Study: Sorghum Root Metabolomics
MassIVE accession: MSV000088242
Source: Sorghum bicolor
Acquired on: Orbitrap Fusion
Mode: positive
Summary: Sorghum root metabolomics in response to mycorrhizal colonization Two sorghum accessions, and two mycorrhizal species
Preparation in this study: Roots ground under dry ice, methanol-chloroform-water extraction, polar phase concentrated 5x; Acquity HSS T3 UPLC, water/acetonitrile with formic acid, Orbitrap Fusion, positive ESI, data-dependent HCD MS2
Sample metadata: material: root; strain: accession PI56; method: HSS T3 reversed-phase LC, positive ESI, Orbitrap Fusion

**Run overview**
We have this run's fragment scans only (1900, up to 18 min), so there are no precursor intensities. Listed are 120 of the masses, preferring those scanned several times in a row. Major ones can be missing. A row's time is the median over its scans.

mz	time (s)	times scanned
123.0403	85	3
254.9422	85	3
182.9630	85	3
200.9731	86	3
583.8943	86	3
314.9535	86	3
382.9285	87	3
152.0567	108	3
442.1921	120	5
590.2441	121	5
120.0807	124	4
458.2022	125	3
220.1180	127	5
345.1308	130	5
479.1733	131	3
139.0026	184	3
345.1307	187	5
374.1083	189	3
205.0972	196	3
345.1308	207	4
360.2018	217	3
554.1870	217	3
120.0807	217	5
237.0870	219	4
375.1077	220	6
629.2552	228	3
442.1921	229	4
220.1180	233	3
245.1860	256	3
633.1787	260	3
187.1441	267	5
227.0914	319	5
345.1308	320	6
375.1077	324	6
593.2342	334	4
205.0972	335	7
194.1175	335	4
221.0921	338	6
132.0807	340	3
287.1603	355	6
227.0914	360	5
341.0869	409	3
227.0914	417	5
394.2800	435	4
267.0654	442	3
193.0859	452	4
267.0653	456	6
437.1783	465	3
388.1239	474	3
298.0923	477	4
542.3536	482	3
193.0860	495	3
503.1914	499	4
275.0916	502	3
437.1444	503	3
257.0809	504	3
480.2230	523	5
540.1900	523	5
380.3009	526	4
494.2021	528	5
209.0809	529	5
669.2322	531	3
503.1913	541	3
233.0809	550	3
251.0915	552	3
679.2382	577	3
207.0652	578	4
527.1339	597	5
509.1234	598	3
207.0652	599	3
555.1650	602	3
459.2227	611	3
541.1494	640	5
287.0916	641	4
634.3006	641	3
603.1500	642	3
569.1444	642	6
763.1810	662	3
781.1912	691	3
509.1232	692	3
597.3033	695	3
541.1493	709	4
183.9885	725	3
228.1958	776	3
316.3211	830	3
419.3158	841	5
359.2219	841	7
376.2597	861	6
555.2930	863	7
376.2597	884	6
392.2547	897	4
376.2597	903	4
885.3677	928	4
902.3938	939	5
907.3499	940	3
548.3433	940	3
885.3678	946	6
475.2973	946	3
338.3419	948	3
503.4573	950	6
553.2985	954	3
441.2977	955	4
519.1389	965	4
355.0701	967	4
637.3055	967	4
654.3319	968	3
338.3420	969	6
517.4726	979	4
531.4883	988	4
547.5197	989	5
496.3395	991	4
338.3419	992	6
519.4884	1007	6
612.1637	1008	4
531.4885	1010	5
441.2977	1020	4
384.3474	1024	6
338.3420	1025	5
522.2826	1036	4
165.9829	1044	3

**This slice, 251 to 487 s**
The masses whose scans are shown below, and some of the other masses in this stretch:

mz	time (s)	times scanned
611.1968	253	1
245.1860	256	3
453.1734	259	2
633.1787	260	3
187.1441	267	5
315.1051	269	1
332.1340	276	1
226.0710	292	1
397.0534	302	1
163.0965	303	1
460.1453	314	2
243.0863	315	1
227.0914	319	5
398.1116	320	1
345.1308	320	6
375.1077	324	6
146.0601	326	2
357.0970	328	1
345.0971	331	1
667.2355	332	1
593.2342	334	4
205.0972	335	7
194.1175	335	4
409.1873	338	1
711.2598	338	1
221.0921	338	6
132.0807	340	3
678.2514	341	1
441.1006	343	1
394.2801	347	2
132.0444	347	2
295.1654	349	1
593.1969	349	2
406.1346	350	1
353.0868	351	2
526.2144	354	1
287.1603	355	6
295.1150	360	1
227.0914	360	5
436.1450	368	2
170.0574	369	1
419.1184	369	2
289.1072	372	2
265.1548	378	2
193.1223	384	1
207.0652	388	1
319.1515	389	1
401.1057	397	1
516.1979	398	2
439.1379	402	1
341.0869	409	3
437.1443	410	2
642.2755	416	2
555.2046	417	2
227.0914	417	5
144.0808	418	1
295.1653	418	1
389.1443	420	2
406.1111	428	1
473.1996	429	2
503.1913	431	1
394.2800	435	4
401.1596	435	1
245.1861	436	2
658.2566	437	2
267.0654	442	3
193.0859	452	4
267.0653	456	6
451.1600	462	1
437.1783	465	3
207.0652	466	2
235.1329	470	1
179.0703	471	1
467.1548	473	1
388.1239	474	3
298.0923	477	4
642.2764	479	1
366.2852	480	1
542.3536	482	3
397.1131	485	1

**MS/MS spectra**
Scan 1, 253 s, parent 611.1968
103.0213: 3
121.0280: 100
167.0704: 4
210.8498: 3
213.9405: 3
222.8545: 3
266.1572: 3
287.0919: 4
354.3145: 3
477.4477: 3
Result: Ion formula C28H35O15+; adduct and structure open.
Fragment ions: 121.0280 = C7H5O2+

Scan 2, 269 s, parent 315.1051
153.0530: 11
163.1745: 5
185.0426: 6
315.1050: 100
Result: Tentative composition C12H20NaO8+.

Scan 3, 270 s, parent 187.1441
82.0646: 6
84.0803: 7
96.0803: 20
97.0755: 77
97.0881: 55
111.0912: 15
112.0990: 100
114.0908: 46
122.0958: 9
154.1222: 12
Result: C9H19N2O2+; most likely C9H18N2O2 as [M+H]+. No structure assigned.
Fragment ions: 82.0646 = C5H8N+ | 84.0803 = C5H10N+ | 96.0803 = C6H10N+ (loss of C3H9NO2) | 97.0755 = C5H9N2+ (loss of C4H10O2) | 111.0912 = C6H11N2+ (loss of C3H8O2) | 114.0908 = C6H12NO+ (loss of C3H7NO) | 122.0958 = C8H12N+

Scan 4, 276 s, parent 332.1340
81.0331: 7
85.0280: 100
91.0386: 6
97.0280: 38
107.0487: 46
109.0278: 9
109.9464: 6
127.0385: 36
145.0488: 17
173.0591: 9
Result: Ion formula C14H22NO8+; adduct and structure open. Class: Organooxygen compounds.
Fragment ions: 81.0331 = C5H5O+ | 85.0280 = C4H5O2+ | 91.0386 = C3H7O3+ | 97.0280 = C5H5O2+ | 107.0487 = C7H7O+ | 109.0278 = C6H5O2+ | 127.0385 = C6H7O3+ | 145.0488 = C6H9O4+ | 173.0591 = C11H9O2+

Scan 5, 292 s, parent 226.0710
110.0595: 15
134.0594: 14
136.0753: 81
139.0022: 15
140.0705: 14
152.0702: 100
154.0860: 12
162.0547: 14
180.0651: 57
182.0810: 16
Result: C10H12NO5+; most likely C10H11NO5 as [M+H]+. No structure assigned.
Fragment ions: 110.0595 = C6H8NO+ | 134.0594 = C8H8NO+ (loss of C2H4O4) | 136.0753 = C8H10NO+ (loss of C2H2O4) | 140.0705 = C7H10NO2+ (loss of C3H2O3) | 152.0702 = C8H10NO2+ (loss of C2H2O3) | 154.0860 = C8H12NO2+ (loss of C2O3) | 162.0547 = C9H8NO2+ (loss of CH2O2 + H2O) | 180.0651 = C9H10NO3+ (loss of CH2O2) | 182.0810 = C9H12NO3+ (loss of CO2)

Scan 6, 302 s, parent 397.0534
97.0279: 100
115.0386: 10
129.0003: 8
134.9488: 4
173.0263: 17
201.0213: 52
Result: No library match. Ranked ion formulas (unconfirmed): C21H14FO5S+, score 0.13. Small ions: 115.0386 C5H7O3+, 97.0279 C5H5O2+.

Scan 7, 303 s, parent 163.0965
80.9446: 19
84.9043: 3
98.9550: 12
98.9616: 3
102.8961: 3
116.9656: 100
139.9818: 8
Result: Likely inorganic or metal-containing ion.

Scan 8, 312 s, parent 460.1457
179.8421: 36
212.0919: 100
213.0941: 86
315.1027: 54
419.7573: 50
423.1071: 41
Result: Tentative composition C19H26NO12+. A better scan would help confirm this. Much of the strong signal is not assigned to this ion.

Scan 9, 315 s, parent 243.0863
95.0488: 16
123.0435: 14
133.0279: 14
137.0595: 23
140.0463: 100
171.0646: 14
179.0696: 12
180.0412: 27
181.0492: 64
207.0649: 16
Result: Tentatively 2,3-dihydroxy-1-(4-hydroxy-3,5-dimethoxyphenyl)propan-1-one, COc1cc(C(=O)C(O)CO)cc(OC)c1O (C11H14O6, [M+H]+). Class: Organooxygen compounds.
Fragment ions: 95.0488 = C6H7O+ | 123.0435 = C7H7O2+ | 133.0279 = C8H5O2+ | 137.0595 = C8H9O2+ | 140.0463 = C7H8O3+• | 171.0646 = C8H11O4+ (loss of C3H4O2) | 179.0696 = C10H11O3+ (loss of CH2O2 + H2O) | 180.0412 = C9H8O4+• | 181.0492 = C9H9O4+ (loss of C2H6O2) | 207.0649 = C11H11O4+ (loss of 2 H2O)
Candidates for C11H14O6 [M+H]+, with the chance of each: 2,3-dihydroxy-1-(4-hydroxy-3,5-dimethoxyphenyl)propan-1-one, COc1cc(C(=O)C(O)CO)cc(OC)c1O 51% | 3,3-dihydroxy-1-(4-hydroxy-3,5-dimethoxyphenyl)propan-1-one, COc1cc(C(=O)CC(O)O)cc(OC)c1O 6% | syringylglycerol, COc1cc(C(=O)OCCO)cc(OC)c1O 3% | none of these 40%

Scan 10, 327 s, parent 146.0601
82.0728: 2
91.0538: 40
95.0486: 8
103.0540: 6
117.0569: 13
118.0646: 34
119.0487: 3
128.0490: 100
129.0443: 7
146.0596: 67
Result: Ion formula C9H8NO+; adduct and structure open. Class: Isoquinolines and derivatives. May be an in-source fragment.
Fragment ions: 91.0538 = C7H7+ (loss of C2HNO) | 103.0540 = C8H7+ (loss of HNCO) | 117.0569 = C8H7N+• | 118.0646 = C8H8N+ (loss of CO) | 128.0490 = C9H6N+ (loss of H2O) | 146.0596 = precursor

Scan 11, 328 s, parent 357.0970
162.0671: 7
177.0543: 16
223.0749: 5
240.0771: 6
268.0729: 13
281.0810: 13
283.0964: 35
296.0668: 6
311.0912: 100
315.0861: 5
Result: Ion formula C19H17O7+; adduct and structure open.
Fragment ions: 177.0543 = C10H9O3+ | 223.0749 = C15H11O2+ | 268.0729 = C16H12O4+• | 283.0964 = C17H15O4+ (loss of C2H2O3) | 311.0912 = C18H15O5+ (loss of CH2O2) | 315.0861 = C17H15O6+ (loss of C2H2O)

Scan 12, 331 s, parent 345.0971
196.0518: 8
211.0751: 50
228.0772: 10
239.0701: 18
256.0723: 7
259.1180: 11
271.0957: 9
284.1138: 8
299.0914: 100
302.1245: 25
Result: C18H17O7+; most likely C18H16O7 as [M+H]+. No structure assigned. Class: 2-arylbenzofuran flavonoids.
Fragment ions: 211.0751 = C14H11O2+ | 239.0701 = C15H11O3+ | 271.0957 = C16H15O4+ (loss of C2H2O3) | 299.0914 = C17H15O5+ (loss of CH2O2)
Candidates for C18H16O7 [M+H]+, with the chance of each: COc1cc(-c2oc3cc(OC)c(O)cc3c2CC(=O)O)ccc1O (in silico) 16% | COc1cc(C=O)cc(-c2cc(C=CC(=O)O)cc(OC)c2O)c1O 7% | none of these 77%

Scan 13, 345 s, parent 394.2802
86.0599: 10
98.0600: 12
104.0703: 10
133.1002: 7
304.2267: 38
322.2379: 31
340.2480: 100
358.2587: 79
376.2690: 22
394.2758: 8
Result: C19H40NO7+; most likely C19H39NO7 as [M+H]+. No structure assigned.
Fragment ions: 86.0599 = C4H8NO+ | 98.0600 = C5H8NO+ | 104.0703 = C4H10NO2+ | 133.1002 = C10H13+ | 304.2267 = C19H30NO2+ | 340.2480 = C19H34NO4+ (loss of 3 H2O) | 358.2587 = C19H36NO5+ (loss of 2 H2O) | 376.2690 = C19H38NO6+ (loss of H2O) | 394.2758 = precursor

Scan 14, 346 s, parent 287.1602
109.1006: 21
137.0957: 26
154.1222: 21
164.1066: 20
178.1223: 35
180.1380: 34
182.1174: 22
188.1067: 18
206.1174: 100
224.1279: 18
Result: C13H23N2O5+; most likely C13H22N2O5 as [M+H]+. No structure assigned. Class: Carboxylic acids and derivatives.
Fragment ions: 109.1006 = C8H13+ | 137.0957 = C9H13O+ | 154.1222 = C9H16NO+ | 164.1066 = C10H14NO+ | 178.1223 = C11H16NO+ | 180.1380 = C11H18NO+ | 182.1174 = C10H16NO2+ | 188.1067 = C12H14NO+ | 206.1174 = C12H16NO2+ | 224.1279 = C12H18NO3+ (loss of CH5NO2)

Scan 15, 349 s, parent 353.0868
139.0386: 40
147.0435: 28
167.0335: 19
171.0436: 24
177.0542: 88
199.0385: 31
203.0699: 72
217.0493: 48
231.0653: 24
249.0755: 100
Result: C16H17O9+; most likely C16H16O9 as [M+H]+. No structure assigned.
Fragment ions: 139.0386 = C7H7O3+ | 147.0435 = C9H7O2+ | 167.0335 = C8H7O4+ | 171.0436 = C11H7O2+ | 177.0542 = C10H9O3+ | 199.0385 = C12H7O3+ | 203.0699 = C12H11O3+ | 217.0493 = C12H9O4+ | 231.0653 = C13H11O4+ | 249.0755 = C13H13O5+

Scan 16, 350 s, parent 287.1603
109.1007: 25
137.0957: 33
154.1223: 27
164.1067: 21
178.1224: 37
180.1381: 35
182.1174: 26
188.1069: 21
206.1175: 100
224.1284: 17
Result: C13H23N2O5+; most likely C13H22N2O5 as [M+H]+. No structure assigned.
Fragment ions: 109.1007 = C8H13+ | 137.0957 = C9H13O+ | 154.1223 = C9H16NO+ | 164.1067 = C10H14NO+ | 178.1224 = C11H16NO+ | 180.1381 = C11H18NO+ | 182.1174 = C10H16NO2+ | 188.1069 = C12H14NO+ | 206.1175 = C12H16NO2+ | 224.1284 = C12H18NO3+ (loss of CH5NO2)

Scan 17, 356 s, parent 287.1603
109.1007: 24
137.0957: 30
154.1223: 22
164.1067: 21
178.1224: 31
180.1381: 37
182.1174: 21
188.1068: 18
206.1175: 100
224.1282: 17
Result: C13H23N2O5+; most likely C13H22N2O5 as [M+H]+. No structure assigned. Class: Carboxylic acids and derivatives.
Fragment ions: 109.1007 = C8H13+ | 137.0957 = C9H13O+ | 154.1223 = C9H16NO+ | 164.1067 = C10H14NO+ | 178.1224 = C11H16NO+ | 180.1381 = C11H18NO+ | 182.1174 = C10H16NO2+ | 188.1068 = C12H14NO+ | 206.1175 = C12H16NO2+ | 224.1282 = C12H18NO3+ (loss of CH5NO2)

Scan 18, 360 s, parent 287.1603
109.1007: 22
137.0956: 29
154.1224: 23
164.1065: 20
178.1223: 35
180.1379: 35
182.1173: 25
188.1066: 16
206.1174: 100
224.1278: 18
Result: C13H23N2O5+; most likely C13H22N2O5 as [M+H]+. No structure assigned. Class: Carboxylic acids and derivatives.
Fragment ions: 109.1007 = C8H13+ | 137.0956 = C9H13O+ | 154.1224 = C9H16NO+ | 164.1065 = C10H14NO+ | 178.1223 = C11H16NO+ | 180.1379 = C11H18NO+ | 182.1173 = C10H16NO2+ | 188.1066 = C12H14NO+ | 206.1174 = C12H16NO2+ | 224.1278 = C12H18NO3+ (loss of CH5NO2)

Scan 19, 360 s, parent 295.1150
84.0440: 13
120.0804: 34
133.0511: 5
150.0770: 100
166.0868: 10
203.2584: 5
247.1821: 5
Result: Tentative composition C11H15N6O4+.
Fragment ions: 84.0440 = C4H6NO+ | 120.0804 = C8H10N+ | 133.0511 = C6H5N4+ | 150.0770 = C6H8N5+
Candidates for C11H14N6O4 [M+H]+, with the chance of each: CNc1ncnc2c1ncn2C1OC(C(=O)O)C(N)C1O 16% | CC(O)C(NC(=O)N(C)c1ncnc2nc[nH]c12)C(=O)O 4% | none of these 80%

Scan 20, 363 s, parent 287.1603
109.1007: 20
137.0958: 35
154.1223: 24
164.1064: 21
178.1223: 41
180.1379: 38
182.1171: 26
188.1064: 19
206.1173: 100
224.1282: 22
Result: C13H23N2O5+; most likely C13H22N2O5 as [M+H]+. No structure assigned. Class: Carboxylic acids and derivatives.
Fragment ions: 109.1007 = C8H13+ | 137.0958 = C9H13O+ | 154.1223 = C9H16NO+ | 164.1064 = C10H14NO+ | 178.1223 = C11H16NO+ | 180.1379 = C11H18NO+ | 182.1171 = C10H16NO2+ | 188.1064 = C12H14NO+ | 206.1173 = C12H16NO2+ | 224.1282 = C12H18NO3+ (loss of CH5NO2)

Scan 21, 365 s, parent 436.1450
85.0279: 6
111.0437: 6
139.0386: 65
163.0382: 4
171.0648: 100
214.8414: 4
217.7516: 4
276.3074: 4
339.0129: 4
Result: Ion formula C17H26NO12+; adduct and structure open.
Fragment ions: 85.0279 = C4H5O2+ | 111.0437 = C6H7O2+ | 139.0386 = C7H7O3+ | 171.0648 = C8H11O4+

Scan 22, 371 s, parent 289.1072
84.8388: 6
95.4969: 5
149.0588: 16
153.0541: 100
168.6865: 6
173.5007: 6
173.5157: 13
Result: C16H17O5+; most likely C16H16O5 as [M+H]+. No structure assigned.
Fragment ions: 149.0588 = C9H9O2+ | 153.0541 = C8H9O3+

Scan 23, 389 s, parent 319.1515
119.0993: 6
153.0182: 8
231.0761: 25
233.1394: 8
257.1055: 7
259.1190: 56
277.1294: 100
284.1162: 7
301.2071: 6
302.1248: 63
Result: Tentative composition C14H19N6O3+.
Fragment ions: 231.0761 = C12H11N2O3+ (loss of C2H8N4) | 233.1394 = C12H17N4O+ (loss of C2H2N2O2) | 259.1190 = C13H15N4O2+ (loss of CH4N2O) | 277.1294 = C13H17N4O3+ (loss of CH2N2) | 302.1248 = C14H16N5O3+ (loss of NH3)

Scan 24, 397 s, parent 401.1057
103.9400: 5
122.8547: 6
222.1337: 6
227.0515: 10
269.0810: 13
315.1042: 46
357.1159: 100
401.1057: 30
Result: Tentative composition C15H22NaO11+.

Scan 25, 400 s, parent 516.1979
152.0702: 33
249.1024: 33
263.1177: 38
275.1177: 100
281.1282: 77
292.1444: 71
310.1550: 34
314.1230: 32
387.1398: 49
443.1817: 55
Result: C25H30N3O9+; most likely C25H29N3O9 as [M+H]+. No structure assigned.
Fragment ions: 152.0702 = C8H10NO2+ | 249.1024 = C16H13N2O+ | 263.1177 = C17H15N2O+ | 275.1177 = C18H15N2O+ | 281.1282 = C17H17N2O2+ | 292.1444 = C18H18N3O+ | 310.1550 = C18H20N3O2+ | 314.1230 = C14H20NO7+
Candidates for C25H29N3O9 [M+H]+, with the chance of each: Cc1ncc(COC2OC(CO)C(O)C(O)C2O)c(C2NC(C(=O)O)Cc3c2[nH]c2ccccc32)c1O (in silico) 21% | none of these 79%

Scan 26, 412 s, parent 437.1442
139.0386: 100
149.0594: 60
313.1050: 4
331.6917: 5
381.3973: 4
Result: C21H25O10+; most likely C21H24O10 as [M+H]+. No structure assigned.
Fragment ions: 139.0386 = C7H7O3+ | 149.0594 = C9H9O2+

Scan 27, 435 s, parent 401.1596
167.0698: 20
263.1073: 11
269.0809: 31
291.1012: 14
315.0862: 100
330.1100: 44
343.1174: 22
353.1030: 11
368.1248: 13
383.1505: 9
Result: [M+H-H2O]+ of C22H26O8; a weak lead is syringaresinol, COc1cc(C2OCC3C(c4cc(OC)c(O)c(OC)c4)OCC23)cc(OC)c1O or something close to it.
Fragment ions: 167.0698 = C9H11O3+ | 269.0809 = C16H13O4+ | 291.1012 = C19H15O3+ | 315.0862 = C17H15O6+ (loss of C5H10O) | 343.1174 = C19H19O6+ (loss of C3H6O) | 368.1248 = C21H20O6+•
Candidates for C22H26O8 [M+H-H2O]+, with the chance of each: syringaresinol, COc1cc(C2OCC3C(c4cc(OC)c(O)c(OC)c4)OCC23)cc(OC)c1O 30% | none of these 70%

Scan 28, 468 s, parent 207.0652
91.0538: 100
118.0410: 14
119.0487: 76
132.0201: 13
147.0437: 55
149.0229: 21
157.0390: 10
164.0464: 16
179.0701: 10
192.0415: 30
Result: Level 2: Sinapic acid | C11H12O5 | [M+H-H2O]+ | COc1cc(C=CC(=O)O)cc(OC)c1O.
Fragment ions: 91.0538 = C7H7+ benzyl/tropylium | 118.0410 = C8H6O+• | 119.0487 = C8H7O+ (loss of C3H4O3) | 147.0437 = C9H7O2+ coumaroyl acylium | 149.0229 = C8H5O3+ (loss of C3H6O) | 164.0464 = C9H8O3+• | 179.0701 = C10H11O3+ (loss of CO) | 192.0415 = C10H8O4+•

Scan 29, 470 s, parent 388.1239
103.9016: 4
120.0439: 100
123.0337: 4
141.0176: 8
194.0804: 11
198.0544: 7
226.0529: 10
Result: Ion formula C16H22NO10+; adduct and structure open.
Fragment ions: 120.0439 = C7H6NO+ | 141.0176 = C6H5O4+ | 194.0804 = C10H12NO3+ | 198.0544 = C12H8NO2+

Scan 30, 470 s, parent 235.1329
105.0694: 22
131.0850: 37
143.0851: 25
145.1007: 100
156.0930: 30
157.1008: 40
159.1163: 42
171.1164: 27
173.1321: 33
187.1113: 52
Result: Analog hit: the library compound | C=C1C(=O)OC2C1CCC(C)C(CCC(=O)O)C2(C)O | [M+H-H2O]+ | delta -30.0106 | -CH2O. That gives C14H19O3+. Treat the relationship as a lead only.
Fragment ions: 105.0694 = C8H9+ | 131.0850 = C10H11+ | 143.0851 = C11H11+ (loss of C3H8O3) | 145.1007 = C11H13+ (loss of C3H6O3) | 156.0930 = C12H12+• | 157.1008 = C12H13+ (loss of C2H6O3) | 159.1163 = C12H15+ (loss of C2H4O3) | 171.1164 = C13H15+ (loss of CH2O2 + H2O) | 173.1321 = C13H17+ (loss of CH2O3) | 187.1113 = C13H15O+ (loss of CH4O2)

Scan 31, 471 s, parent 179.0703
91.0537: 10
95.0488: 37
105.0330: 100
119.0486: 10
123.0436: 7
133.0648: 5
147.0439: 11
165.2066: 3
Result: Ion formula C10H11O3+; adduct and structure open.
Fragment ions: 91.0537 = C7H7+ (loss of C3H4O3) | 95.0488 = C6H7O+ (loss of C4H4O2) | 105.0330 = C7H5O+ (loss of C3H6O2) | 119.0486 = C8H7O+ (loss of C2H4O2) | 123.0436 = C7H7O2+ (loss of C3H4O) | 133.0648 = C9H9O+ (loss of CH2O2) | 147.0439 = C9H7O2+ (loss of CH4O)

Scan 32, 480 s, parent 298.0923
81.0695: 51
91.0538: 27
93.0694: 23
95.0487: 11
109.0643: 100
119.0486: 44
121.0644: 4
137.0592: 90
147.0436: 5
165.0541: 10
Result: Ion formula C13H16NO7+; adduct and structure open. Class: Carboxylic acids and derivatives.
Fragment ions: 81.0695 = C6H9+ | 91.0538 = C7H7+ | 93.0694 = C7H9+ | 95.0487 = C6H7O+ | 109.0643 = C7H9O+ | 119.0486 = C8H7O+ | 137.0592 = C8H9O2+ | 147.0436 = C9H7O2+ | 165.0541 = C9H9O3+

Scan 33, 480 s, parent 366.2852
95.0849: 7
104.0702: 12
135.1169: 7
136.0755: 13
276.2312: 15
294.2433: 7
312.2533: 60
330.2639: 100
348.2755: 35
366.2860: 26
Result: C18H40NO6+; most likely C18H39NO6 as [M+H]+. No structure assigned.

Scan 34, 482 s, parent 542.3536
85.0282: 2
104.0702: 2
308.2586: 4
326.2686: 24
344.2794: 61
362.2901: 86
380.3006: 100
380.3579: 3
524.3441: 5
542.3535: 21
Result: C25H52NO11+; most likely C25H51NO11 as [M+H]+. No structure assigned.
Fragment ions: 344.2794 = C19H38NO4+ | 362.2901 = C19H40NO5+ | 380.3006 = C19H42NO6+ | 542.3535 = precursor

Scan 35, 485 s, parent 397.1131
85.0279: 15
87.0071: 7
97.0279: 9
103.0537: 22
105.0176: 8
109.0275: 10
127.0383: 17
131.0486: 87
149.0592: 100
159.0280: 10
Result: C18H21O10+; most likely C18H20O10 as [M+H]+. No structure assigned.
Fragment ions: 85.0279 = C4H5O2+ | 87.0071 = C3H3O3+ | 97.0279 = C5H5O2+ | 103.0537 = C8H7+ | 105.0176 = C3H5O4+ | 109.0275 = C6H5O2+ | 127.0383 = C6H7O3+ | 131.0486 = C9H7O+ | 149.0592 = C9H9O2+ | 159.0280 = C6H7O5+
Candidates for C18H20O10 [M+H]+, with the chance of each: O=C(O)CC(=O)OCC1OC(OC(=O)C=Cc2ccccc2)C(O)C(O)C1O (in silico) 17% | none of these 83%

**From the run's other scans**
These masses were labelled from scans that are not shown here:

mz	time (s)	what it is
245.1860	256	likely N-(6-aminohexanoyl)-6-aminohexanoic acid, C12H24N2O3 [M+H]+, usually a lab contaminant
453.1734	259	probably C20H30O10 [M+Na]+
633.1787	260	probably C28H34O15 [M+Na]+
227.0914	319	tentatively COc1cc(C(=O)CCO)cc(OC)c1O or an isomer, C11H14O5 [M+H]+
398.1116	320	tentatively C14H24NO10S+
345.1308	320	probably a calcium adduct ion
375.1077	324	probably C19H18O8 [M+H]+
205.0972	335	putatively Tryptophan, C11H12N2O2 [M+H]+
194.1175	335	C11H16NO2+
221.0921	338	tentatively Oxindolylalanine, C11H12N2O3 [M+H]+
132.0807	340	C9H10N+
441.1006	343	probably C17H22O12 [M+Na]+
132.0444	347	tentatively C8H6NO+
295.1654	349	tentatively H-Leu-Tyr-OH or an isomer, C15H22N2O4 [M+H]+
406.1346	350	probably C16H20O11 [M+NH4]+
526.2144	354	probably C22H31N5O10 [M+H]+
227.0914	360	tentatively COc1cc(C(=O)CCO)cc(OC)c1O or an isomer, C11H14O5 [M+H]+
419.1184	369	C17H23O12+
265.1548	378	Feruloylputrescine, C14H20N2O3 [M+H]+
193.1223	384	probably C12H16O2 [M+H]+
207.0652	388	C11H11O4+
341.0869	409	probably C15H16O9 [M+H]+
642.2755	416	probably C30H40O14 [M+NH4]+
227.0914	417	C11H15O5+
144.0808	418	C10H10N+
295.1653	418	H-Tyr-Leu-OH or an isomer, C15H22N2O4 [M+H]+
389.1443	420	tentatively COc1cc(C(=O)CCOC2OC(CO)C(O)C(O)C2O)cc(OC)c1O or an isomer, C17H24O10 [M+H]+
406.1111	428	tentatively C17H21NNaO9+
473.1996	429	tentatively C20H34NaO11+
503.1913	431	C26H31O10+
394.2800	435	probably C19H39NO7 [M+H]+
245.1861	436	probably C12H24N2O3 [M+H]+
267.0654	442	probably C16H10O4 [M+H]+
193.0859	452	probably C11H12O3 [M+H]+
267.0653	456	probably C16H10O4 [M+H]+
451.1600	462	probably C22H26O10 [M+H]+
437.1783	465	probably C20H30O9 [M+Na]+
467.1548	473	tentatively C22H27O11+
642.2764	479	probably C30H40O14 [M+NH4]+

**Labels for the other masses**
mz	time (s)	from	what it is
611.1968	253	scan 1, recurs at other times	C28H35O15+ (perhaps background, or a peak's tail)
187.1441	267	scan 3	probably C9H18N2O2 [M+H]+
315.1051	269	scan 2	tentatively C12H20NaO8+
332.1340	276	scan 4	C14H22NO8+
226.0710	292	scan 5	probably C10H11NO5 [M+H]+
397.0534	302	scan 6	unlabelled
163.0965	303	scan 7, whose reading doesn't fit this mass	unlabelled
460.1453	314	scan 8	tentatively C19H26NO12+ (the spectrum may be mixed)
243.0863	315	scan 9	tentatively 2,3-dihydroxy-1-(4-hydroxy-3,5-dimethoxyphenyl)propan-1-one, C11H14O6 [M+H]+
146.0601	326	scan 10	C9H8NO+
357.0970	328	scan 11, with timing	probably [M+H-H2O]+ of the molecule that gives 375.1077 (C19H18O8)
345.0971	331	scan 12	probably C18H16O7 [M+H]+
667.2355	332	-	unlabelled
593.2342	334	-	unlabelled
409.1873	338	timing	probably [2M+H]+ of the molecule that gives 205.0972 (putatively Tryptophan)
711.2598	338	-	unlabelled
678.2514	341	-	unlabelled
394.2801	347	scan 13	probably C19H39NO7 [M+H]+
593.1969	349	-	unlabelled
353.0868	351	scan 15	probably C16H16O9 [M+H]+
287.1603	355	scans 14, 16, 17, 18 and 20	probably C13H22N2O5 [M+H]+
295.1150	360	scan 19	tentatively C11H15N6O4+
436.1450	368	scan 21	C17H26NO12+
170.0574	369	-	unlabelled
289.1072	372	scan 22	probably C16H16O5 [M+H]+
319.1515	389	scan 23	tentatively C14H19N6O3+
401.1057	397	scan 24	tentatively C15H22NaO11+
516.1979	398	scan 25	probably C25H29N3O9 [M+H]+
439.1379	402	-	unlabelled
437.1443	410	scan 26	probably C21H24O10 [M+H]+
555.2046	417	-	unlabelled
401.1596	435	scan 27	tentatively syringaresinol or an isomer, C22H26O8 [M+H-H2O]+
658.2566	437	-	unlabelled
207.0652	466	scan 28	putatively Sinapic acid, C11H12O5 [M+H-H2O]+
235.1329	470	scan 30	C14H19O3+
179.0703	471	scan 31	C10H11O3+
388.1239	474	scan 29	C16H22NO10+
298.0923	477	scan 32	C13H16NO7+
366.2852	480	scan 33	probably C18H39NO6 [M+H]+
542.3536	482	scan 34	probably C25H51NO11 [M+H]+
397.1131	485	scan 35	probably C18H20O10 [M+H]+

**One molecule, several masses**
- At 324 s, 2 masses probably come from one molecule, C19H18O8: 375.1077 [M+H]+ and 357.0970 [M+H-H2O]+.
- At 335 s, 2 masses probably come from one molecule, putatively Tryptophan (C11H12N2O2): 205.0972 [M+H]+ and 409.1873 [2M+H]+.